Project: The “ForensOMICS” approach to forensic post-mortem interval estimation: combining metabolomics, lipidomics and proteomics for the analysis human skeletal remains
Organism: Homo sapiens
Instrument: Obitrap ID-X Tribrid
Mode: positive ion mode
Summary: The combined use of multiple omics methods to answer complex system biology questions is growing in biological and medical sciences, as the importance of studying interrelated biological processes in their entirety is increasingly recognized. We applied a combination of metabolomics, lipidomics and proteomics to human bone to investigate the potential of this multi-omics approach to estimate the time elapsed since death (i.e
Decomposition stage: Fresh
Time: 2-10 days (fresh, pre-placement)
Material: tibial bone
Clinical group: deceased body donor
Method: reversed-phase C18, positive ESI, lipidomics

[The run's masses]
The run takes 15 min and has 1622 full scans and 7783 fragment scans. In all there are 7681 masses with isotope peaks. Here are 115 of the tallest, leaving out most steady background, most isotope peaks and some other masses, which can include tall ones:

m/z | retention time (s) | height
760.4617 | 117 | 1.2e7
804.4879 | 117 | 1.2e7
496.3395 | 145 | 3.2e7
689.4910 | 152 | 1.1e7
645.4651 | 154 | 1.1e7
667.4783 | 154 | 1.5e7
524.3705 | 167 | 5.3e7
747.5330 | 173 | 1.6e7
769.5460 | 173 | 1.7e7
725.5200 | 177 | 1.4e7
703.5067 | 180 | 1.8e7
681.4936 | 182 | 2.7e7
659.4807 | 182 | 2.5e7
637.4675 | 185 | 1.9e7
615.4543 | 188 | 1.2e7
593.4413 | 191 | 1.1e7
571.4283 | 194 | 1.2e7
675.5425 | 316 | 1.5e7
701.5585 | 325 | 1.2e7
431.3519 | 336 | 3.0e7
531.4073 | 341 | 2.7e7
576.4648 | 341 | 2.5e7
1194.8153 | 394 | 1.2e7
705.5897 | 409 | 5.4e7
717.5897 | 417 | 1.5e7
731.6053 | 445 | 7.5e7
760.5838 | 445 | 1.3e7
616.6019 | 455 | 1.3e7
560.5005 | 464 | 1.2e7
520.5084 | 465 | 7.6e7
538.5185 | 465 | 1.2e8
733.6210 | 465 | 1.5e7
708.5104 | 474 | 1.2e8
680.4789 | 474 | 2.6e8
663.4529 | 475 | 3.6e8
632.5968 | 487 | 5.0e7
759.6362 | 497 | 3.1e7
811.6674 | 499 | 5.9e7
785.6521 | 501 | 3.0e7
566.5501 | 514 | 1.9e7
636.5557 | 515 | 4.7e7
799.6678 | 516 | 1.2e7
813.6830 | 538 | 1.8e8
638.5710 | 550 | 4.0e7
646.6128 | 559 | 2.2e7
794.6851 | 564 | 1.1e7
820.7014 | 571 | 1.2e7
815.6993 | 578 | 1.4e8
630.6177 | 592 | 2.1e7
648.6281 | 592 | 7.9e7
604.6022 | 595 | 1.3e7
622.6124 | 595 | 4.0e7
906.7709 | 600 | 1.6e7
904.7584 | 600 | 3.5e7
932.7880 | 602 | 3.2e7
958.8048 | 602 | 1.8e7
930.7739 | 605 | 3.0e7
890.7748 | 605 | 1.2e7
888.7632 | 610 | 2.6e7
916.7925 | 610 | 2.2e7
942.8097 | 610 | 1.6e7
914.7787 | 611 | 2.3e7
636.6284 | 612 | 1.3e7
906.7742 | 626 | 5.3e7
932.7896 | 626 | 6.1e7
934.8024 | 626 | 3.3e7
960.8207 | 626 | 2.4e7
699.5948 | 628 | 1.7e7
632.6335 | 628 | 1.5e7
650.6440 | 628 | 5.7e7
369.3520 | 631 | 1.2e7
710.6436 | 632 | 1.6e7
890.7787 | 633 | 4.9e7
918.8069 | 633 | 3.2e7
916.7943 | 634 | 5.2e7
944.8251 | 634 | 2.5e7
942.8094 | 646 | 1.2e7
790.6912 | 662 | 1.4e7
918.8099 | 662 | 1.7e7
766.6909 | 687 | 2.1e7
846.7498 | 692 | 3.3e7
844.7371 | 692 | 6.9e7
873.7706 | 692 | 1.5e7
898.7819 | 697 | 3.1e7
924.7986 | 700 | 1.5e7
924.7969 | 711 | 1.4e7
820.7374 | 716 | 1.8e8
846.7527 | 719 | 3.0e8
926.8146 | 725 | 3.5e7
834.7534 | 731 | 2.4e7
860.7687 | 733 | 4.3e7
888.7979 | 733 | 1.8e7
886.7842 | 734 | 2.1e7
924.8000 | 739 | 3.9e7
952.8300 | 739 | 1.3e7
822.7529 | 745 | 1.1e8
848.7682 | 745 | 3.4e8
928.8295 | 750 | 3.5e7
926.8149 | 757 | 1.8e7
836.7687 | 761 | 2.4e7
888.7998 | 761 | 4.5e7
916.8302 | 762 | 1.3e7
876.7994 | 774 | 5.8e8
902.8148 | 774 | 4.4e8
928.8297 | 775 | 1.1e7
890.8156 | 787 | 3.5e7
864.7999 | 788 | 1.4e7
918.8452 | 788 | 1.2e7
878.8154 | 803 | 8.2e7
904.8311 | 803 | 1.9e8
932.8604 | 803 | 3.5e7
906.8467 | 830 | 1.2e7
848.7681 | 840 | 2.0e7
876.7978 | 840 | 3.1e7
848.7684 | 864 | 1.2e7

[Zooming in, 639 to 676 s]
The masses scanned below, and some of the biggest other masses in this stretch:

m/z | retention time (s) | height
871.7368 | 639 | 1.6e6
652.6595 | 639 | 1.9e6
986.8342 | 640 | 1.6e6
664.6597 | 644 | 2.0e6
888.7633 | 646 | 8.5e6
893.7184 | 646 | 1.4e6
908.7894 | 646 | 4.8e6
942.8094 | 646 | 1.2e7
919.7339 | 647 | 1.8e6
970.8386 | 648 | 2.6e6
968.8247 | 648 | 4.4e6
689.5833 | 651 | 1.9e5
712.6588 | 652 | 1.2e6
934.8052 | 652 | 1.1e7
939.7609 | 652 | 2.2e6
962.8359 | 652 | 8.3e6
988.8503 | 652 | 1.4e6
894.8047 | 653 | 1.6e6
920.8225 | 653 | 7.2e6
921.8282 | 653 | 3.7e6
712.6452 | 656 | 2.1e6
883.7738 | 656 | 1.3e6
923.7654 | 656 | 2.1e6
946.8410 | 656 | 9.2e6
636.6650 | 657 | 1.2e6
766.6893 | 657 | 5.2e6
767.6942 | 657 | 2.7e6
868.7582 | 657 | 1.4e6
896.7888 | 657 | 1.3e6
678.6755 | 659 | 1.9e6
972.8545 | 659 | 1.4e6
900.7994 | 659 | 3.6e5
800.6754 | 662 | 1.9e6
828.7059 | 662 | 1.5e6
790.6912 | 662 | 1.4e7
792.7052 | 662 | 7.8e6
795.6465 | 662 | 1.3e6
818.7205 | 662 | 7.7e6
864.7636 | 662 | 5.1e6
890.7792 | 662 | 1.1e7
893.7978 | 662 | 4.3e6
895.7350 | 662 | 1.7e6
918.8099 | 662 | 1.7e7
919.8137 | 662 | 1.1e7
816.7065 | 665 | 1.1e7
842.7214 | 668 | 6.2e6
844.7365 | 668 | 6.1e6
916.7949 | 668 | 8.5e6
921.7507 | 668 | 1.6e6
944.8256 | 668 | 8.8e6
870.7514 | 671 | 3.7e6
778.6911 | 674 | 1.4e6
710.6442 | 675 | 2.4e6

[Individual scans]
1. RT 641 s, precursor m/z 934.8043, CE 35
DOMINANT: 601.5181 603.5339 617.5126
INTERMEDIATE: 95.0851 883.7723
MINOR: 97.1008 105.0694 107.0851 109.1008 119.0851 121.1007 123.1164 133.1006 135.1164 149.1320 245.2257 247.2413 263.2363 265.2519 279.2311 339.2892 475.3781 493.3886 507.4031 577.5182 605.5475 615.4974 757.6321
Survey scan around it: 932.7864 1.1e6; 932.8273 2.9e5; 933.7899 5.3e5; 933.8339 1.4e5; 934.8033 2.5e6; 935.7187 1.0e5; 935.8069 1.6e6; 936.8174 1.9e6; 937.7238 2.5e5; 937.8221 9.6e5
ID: Fragments: 617.5126 C39H69O5+, 603.5339 C39H71O4+, 601.5181 C39H69O4+, 339.2892 C21H39O3+, 109.1008 C8H13+, 95.0851 C7H11+. Ion C57H108NO8+, likely [M+NH4]+ of C57H104O8; structure open. (p = 0.96) Class: Glycerolipids.

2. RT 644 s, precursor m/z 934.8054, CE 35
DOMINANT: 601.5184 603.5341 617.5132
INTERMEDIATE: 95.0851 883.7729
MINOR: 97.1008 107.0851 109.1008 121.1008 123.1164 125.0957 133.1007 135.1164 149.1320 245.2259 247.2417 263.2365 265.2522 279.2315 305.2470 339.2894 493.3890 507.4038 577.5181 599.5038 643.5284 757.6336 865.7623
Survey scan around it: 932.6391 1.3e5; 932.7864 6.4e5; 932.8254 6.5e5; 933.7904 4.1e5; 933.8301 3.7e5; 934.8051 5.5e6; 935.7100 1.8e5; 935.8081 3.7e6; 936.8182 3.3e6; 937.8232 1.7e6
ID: Assigned ions: 617.5132 C39H69O5+, 603.5341 C39H71O4+, 601.5184 C39H69O4+. Ion C57H108NO8+, likely [M+NH4]+ of C57H104O8; structure open. (p = 0.96) Class: Glycerolipids.

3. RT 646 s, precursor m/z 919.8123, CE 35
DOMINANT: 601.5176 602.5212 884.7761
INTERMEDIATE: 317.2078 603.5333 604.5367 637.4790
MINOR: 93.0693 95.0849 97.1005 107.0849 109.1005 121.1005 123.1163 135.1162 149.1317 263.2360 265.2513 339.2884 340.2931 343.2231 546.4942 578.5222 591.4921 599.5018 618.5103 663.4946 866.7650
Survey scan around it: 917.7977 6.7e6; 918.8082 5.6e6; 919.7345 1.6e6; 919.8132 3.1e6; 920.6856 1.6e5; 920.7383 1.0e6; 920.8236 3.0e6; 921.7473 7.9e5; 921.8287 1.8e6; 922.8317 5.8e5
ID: Neutral losses: H2O + NH3 to 884.7761. Ion formula C57H108NO7+; adduct and structure open. The selected precursor is its M+1 isotope peak.

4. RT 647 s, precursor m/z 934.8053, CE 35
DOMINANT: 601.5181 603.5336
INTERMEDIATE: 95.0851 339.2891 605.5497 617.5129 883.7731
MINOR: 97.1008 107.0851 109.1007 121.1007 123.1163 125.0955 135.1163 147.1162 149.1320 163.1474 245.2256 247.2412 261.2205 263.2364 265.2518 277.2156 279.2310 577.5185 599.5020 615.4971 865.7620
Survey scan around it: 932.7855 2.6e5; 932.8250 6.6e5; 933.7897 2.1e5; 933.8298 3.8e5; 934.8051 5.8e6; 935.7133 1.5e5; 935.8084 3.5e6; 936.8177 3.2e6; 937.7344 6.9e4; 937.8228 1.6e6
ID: Assigned product ions: 617.5129 C39H69O5+, 603.5336 C39H71O4+, 601.5181 C39H69O4+. Ion C57H108NO8+, likely [M+NH4]+ of C57H104O8; structure open. (p = 0.96) Class: Glycerolipids.

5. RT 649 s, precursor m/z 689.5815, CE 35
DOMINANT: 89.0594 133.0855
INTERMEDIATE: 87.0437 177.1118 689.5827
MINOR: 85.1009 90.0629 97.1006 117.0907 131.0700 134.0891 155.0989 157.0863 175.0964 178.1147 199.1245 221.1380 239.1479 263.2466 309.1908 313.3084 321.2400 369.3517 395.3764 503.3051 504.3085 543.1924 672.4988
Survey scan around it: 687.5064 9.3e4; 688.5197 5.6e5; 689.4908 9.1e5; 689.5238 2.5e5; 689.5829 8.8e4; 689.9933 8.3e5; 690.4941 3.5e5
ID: By mass alone: 131.0700 C6H11O3+, 117.0907 C6H13O2+, 89.0594 C4H9O2+, 87.0437 C4H7O2+, 85.1009 C6H13+. The spectrum may be mixed.

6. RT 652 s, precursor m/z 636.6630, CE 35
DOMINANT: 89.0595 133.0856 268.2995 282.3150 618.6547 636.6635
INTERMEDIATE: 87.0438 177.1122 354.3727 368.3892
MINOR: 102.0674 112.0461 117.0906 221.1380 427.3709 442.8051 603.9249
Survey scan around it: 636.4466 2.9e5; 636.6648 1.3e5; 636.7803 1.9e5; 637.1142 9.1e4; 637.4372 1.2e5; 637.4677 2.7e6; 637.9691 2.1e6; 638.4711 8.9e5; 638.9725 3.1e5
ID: Assigned product ions: 618.6547 C42H84NO+, 282.3150 C19H40N+, 268.2995 C18H38N+. Ion formula C42H86NO2+; adduct and structure open. (p = 0.96)

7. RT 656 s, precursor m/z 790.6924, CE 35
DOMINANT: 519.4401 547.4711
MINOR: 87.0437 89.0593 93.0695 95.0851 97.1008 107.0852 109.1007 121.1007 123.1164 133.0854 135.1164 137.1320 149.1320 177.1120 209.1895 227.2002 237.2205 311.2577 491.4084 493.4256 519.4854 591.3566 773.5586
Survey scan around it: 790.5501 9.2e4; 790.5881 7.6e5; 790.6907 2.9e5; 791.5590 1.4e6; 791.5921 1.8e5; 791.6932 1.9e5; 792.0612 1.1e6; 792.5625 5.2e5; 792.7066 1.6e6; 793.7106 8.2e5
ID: Fragment formulas: 547.4711 C35H63O4+, 519.4401 C33H59O4+, 491.4084 C31H55O4+. Ion formula probably C49H92NO6+.

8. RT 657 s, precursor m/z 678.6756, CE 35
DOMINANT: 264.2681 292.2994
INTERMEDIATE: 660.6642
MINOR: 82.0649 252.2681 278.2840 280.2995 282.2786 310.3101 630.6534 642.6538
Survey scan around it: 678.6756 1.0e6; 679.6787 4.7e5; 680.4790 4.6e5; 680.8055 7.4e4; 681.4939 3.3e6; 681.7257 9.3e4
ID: Assigned ions: 660.6642 C44H86NO2+, 310.3101 C20H40NO+, 292.2994 C20H38N+, 264.2681 C18H34N+. Cer 44:1;O2, C44H87NO3, [M+H]+; ceramide by its class-specific fragments. Sum composition; the individual chains are not resolved.

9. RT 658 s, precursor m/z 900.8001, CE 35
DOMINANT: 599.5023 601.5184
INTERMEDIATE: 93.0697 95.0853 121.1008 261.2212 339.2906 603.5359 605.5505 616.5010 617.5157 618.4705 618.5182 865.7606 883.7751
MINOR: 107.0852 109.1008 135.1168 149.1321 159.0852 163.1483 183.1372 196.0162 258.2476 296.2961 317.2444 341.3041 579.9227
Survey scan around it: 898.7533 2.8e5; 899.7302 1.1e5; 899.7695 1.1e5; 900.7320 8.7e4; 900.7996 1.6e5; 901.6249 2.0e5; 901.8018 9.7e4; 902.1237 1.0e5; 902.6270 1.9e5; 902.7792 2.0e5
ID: Fragments: 601.5184 C39H69O4+, 599.5023 C39H67O4+. triacylglycerol; TG 54:4; C57H102O6; [M+NH4]+. Sum composition; the individual chains are not resolved.

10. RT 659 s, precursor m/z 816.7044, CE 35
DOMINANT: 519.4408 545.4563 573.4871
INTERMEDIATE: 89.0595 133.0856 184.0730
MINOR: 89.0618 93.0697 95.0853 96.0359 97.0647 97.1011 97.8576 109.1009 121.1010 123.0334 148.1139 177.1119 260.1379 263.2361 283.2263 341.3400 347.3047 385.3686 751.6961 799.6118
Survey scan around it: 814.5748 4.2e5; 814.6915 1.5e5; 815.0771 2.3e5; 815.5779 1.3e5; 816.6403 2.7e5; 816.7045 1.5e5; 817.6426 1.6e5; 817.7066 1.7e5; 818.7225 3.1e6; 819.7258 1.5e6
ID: Peaks explained: 573.4871 C37H65O4+, 545.4563 C35H61O4+, 519.4408 C33H59O4+, 263.2361 C18H31O+, 121.1010 C9H13+, 95.0853 C7H11+. Ion C51H94NO6+, likely [M+NH4]+ of C51H90O6; structure open. (p = 0.95) Class: Glycerolipids.

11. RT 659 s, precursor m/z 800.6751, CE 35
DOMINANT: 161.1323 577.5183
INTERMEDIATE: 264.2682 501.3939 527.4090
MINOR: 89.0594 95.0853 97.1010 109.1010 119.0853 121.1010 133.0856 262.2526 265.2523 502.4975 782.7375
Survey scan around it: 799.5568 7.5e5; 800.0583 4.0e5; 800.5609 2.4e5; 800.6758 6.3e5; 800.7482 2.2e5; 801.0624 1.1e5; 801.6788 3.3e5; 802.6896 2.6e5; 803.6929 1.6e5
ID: Ion formula C50H90NO6+; adduct and structure open. (p = 0.97) Class: Glycerolipids.

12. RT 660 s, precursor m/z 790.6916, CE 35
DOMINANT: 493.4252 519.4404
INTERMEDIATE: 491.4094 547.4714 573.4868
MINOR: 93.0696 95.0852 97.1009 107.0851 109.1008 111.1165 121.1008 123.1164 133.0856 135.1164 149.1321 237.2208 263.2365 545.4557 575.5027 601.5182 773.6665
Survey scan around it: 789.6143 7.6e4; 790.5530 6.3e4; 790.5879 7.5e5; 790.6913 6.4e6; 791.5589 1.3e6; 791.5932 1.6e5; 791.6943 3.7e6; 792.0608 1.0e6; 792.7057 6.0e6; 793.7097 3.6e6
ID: Peaks explained: 519.4404 C33H59O4+, 493.4252 C31H57O4+. Level 3: TG 46:3 | C49H88O6 | [M+NH4]+.

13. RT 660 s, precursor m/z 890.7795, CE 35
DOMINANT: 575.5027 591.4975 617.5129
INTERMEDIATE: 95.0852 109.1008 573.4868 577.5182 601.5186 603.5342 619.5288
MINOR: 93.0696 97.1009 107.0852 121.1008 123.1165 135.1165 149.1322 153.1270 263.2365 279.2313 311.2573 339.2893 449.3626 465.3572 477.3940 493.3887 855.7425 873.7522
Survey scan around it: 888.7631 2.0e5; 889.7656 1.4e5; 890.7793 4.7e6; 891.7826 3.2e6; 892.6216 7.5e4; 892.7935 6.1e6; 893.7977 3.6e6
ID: Assigned ions: 617.5129 C39H69O5+, 591.4975 C37H67O5+, 575.5027 C37H67O4+. Ion C55H104NO7+, likely [M+NH4]+ of C55H100O7; structure open. (p = 0.99) Class: Glycerolipids.

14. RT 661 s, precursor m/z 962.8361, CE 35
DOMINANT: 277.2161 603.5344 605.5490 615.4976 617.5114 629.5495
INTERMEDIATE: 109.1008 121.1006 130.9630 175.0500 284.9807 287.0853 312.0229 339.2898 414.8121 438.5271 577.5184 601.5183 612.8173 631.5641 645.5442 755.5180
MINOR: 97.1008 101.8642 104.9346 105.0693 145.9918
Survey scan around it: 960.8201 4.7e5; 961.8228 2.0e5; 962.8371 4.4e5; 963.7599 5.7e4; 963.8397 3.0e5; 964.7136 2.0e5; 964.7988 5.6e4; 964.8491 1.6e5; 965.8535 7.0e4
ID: Assigned ions: 617.5114 C39H69O5+, 605.5490 C39H73O4+, 603.5344 C39H71O4+. Ion formula C59H112NO8+; adduct and structure open. (p = 0.95) Class: Glycerolipids.

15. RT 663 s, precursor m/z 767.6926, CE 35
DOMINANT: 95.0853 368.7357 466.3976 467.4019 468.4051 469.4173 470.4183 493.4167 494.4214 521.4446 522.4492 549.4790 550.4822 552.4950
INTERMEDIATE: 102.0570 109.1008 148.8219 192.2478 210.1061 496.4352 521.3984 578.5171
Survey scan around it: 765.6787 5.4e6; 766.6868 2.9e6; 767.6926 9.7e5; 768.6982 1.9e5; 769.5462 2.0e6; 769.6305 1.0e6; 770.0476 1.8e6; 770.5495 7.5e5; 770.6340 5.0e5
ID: Ion formula probably C47H92NO6+. The selected precursor is its M+1 isotope peak.

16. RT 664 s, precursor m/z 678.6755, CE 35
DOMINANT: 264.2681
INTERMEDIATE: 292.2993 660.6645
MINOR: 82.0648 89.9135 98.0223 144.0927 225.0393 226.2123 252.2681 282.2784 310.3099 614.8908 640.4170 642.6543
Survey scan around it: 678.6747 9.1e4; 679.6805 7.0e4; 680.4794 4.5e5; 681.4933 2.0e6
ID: Assigned product ions: 660.6645 C44H86NO2+, 292.2993 C20H38N+, 264.2681 C18H34N+. ceramide; Cer 44:1;O2; C44H87NO3; [M+H]+. Sum composition; the individual chains are not resolved.

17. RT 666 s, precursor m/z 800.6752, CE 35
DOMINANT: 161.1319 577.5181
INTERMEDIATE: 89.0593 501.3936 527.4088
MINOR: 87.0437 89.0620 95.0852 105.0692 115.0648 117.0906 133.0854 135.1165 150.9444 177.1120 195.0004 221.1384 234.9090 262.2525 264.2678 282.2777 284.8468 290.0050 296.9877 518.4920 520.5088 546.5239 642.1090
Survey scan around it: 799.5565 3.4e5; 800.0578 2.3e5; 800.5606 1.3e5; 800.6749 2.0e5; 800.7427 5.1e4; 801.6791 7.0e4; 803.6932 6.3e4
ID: Ion formula probably C50H90NO6+.

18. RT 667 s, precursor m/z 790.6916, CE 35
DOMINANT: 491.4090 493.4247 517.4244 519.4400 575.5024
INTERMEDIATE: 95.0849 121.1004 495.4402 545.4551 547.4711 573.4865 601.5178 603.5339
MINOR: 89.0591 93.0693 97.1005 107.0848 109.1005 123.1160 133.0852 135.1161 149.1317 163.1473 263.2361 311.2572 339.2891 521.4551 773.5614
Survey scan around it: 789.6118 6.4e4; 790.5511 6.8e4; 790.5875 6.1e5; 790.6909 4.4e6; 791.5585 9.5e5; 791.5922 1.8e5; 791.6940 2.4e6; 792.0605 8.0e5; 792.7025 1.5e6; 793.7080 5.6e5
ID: Lipid: TG 46:3 (C49H88O6, [M+NH4]+).

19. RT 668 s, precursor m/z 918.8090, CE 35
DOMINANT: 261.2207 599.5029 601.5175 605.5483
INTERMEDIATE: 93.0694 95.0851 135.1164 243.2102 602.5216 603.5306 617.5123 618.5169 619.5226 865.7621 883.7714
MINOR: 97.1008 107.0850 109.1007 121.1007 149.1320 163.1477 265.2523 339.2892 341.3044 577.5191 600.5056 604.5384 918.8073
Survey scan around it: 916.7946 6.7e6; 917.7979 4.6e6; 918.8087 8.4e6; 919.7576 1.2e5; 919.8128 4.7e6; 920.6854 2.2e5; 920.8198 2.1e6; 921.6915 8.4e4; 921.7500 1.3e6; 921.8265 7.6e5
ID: Neutral losses: H2O + NH3 to 883.7714. Ion formula probably C57H108NO7+.

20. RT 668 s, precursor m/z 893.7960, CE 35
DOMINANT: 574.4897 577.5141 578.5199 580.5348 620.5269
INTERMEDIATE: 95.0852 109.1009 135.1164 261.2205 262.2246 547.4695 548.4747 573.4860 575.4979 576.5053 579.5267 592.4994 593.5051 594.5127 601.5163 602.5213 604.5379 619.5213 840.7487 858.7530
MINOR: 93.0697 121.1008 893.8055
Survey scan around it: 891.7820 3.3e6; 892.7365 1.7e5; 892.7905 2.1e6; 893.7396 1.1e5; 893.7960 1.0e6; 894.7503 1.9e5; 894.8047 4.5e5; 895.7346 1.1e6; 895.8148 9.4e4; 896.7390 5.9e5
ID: Ion formula probably C55H106NO7+. The selected precursor is its M+1 isotope peak.

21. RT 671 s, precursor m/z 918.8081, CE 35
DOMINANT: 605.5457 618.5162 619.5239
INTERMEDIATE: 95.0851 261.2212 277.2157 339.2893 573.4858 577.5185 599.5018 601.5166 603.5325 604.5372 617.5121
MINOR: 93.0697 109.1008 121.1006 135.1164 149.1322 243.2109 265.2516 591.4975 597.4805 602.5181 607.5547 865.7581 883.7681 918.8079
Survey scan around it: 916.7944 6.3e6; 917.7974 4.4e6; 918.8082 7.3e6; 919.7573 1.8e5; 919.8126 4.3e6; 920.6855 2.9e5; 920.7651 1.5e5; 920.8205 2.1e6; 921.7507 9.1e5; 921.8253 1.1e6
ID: Neutral losses: H2O + NH3 to 883.7681. Assigned ions: 617.5121 C39H69O5+, 603.5325 C39H71O4+, 601.5166 C39H69O4+. Ion formula C57H108NO7+; adduct and structure open.

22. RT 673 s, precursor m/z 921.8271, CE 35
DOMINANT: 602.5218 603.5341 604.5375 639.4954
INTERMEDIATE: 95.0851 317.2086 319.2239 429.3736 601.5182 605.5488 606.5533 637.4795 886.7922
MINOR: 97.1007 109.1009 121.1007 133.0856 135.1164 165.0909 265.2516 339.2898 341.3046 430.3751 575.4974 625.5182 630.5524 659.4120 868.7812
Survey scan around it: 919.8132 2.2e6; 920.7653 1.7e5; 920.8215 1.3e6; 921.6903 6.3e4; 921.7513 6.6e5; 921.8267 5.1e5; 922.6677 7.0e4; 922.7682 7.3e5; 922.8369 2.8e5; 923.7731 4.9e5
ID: Ion formula C57H110NO7+; adduct and structure open. The selected precursor is its M+1 isotope peak. The spectrum may be mixed.

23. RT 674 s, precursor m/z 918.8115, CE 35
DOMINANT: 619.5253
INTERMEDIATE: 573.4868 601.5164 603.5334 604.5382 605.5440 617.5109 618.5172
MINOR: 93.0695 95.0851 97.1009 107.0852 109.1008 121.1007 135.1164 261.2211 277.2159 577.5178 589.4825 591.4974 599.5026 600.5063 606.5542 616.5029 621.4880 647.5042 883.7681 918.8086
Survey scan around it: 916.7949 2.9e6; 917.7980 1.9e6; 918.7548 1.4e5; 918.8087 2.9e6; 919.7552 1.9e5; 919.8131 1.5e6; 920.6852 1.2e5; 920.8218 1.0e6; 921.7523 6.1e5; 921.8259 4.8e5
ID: Assigned ions: 619.5253 C39H71O5+, 617.5109 C39H69O5+, 603.5334 C39H71O4+, 573.4868 C37H65O4+. Ion formula probably C57H108NO7+.

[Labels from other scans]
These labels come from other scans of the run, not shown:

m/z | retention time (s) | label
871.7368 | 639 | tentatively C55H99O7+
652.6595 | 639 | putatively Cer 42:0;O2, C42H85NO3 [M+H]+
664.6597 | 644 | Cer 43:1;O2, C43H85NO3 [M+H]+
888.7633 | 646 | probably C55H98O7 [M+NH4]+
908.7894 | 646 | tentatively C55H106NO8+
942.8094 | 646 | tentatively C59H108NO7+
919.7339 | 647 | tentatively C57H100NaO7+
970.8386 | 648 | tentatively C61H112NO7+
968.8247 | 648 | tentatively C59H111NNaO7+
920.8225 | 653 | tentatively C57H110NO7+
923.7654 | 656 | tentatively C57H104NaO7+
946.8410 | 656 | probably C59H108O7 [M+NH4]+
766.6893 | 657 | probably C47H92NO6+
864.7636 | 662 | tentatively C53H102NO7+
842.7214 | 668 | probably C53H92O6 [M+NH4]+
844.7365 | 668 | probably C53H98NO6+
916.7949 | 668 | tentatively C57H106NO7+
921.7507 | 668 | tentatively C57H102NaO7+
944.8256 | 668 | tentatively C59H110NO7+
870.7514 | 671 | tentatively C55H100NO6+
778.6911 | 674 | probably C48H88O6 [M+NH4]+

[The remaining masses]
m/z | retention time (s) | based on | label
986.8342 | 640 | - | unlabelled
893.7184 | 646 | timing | probably [M+Na]+ of the molecule that gives 888.7633 (C55H98O7)
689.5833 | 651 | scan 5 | unlabelled
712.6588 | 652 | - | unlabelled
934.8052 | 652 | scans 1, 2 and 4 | probably C57H104O8 [M+NH4]+
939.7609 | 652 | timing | probably [M+Na]+ of the molecule that gives 934.8052 (C57H104O8)
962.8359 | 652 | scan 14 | C59H112NO8+
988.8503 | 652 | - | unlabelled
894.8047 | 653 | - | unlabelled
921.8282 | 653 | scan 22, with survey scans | probably an isotope peak of 920.8225
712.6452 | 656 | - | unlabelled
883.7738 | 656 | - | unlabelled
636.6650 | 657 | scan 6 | C42H86NO2+
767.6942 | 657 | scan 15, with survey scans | probably an isotope peak of 766.6893
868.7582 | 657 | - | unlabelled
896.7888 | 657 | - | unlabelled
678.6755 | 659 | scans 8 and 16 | Cer 44:1;O2, C44H87NO3 [M+H]+
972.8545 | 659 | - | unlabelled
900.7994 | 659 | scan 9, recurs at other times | TG 54:4, C57H102O6 [M+NH4]+ (perhaps background, or a peak's tail)
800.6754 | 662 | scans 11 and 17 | C50H90NO6+
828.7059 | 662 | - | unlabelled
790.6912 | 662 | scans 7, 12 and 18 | TG 46:3, C49H88O6 [M+NH4]+
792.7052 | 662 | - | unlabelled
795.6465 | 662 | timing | probably [M+Na]+ of the molecule that gives 790.6912 (TG 46:3)
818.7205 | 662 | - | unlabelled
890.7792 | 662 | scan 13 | probably C55H100O7 [M+NH4]+
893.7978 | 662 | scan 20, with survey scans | probably an isotope peak of 892.7938
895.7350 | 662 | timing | probably [M+Na]+ of the molecule that gives 890.7792 (C55H100O7)
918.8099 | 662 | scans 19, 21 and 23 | tentatively C57H108NO7+
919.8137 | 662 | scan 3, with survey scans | probably an isotope peak of 918.8099
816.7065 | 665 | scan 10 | probably C51H90O6 [M+NH4]+
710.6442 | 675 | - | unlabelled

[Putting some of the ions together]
- At 646 s, 2 masses probably come from one molecule, C55H98O7: 888.7633 [M+NH4]+ and 893.7184 [M+Na]+.
- At 652 s, 2 masses probably come from one molecule, C57H104O8: 934.8052 [M+NH4]+ and 939.7609 [M+Na]+.
- At 662 s, 2 masses probably come from one molecule, TG 46:3 (C49H88O6): 790.6912 [M+NH4]+ and 795.6465 [M+Na]+.
- At 662 s, 2 masses probably come from one molecule, C55H100O7: 890.7792 [M+NH4]+ and 895.7350 [M+Na]+.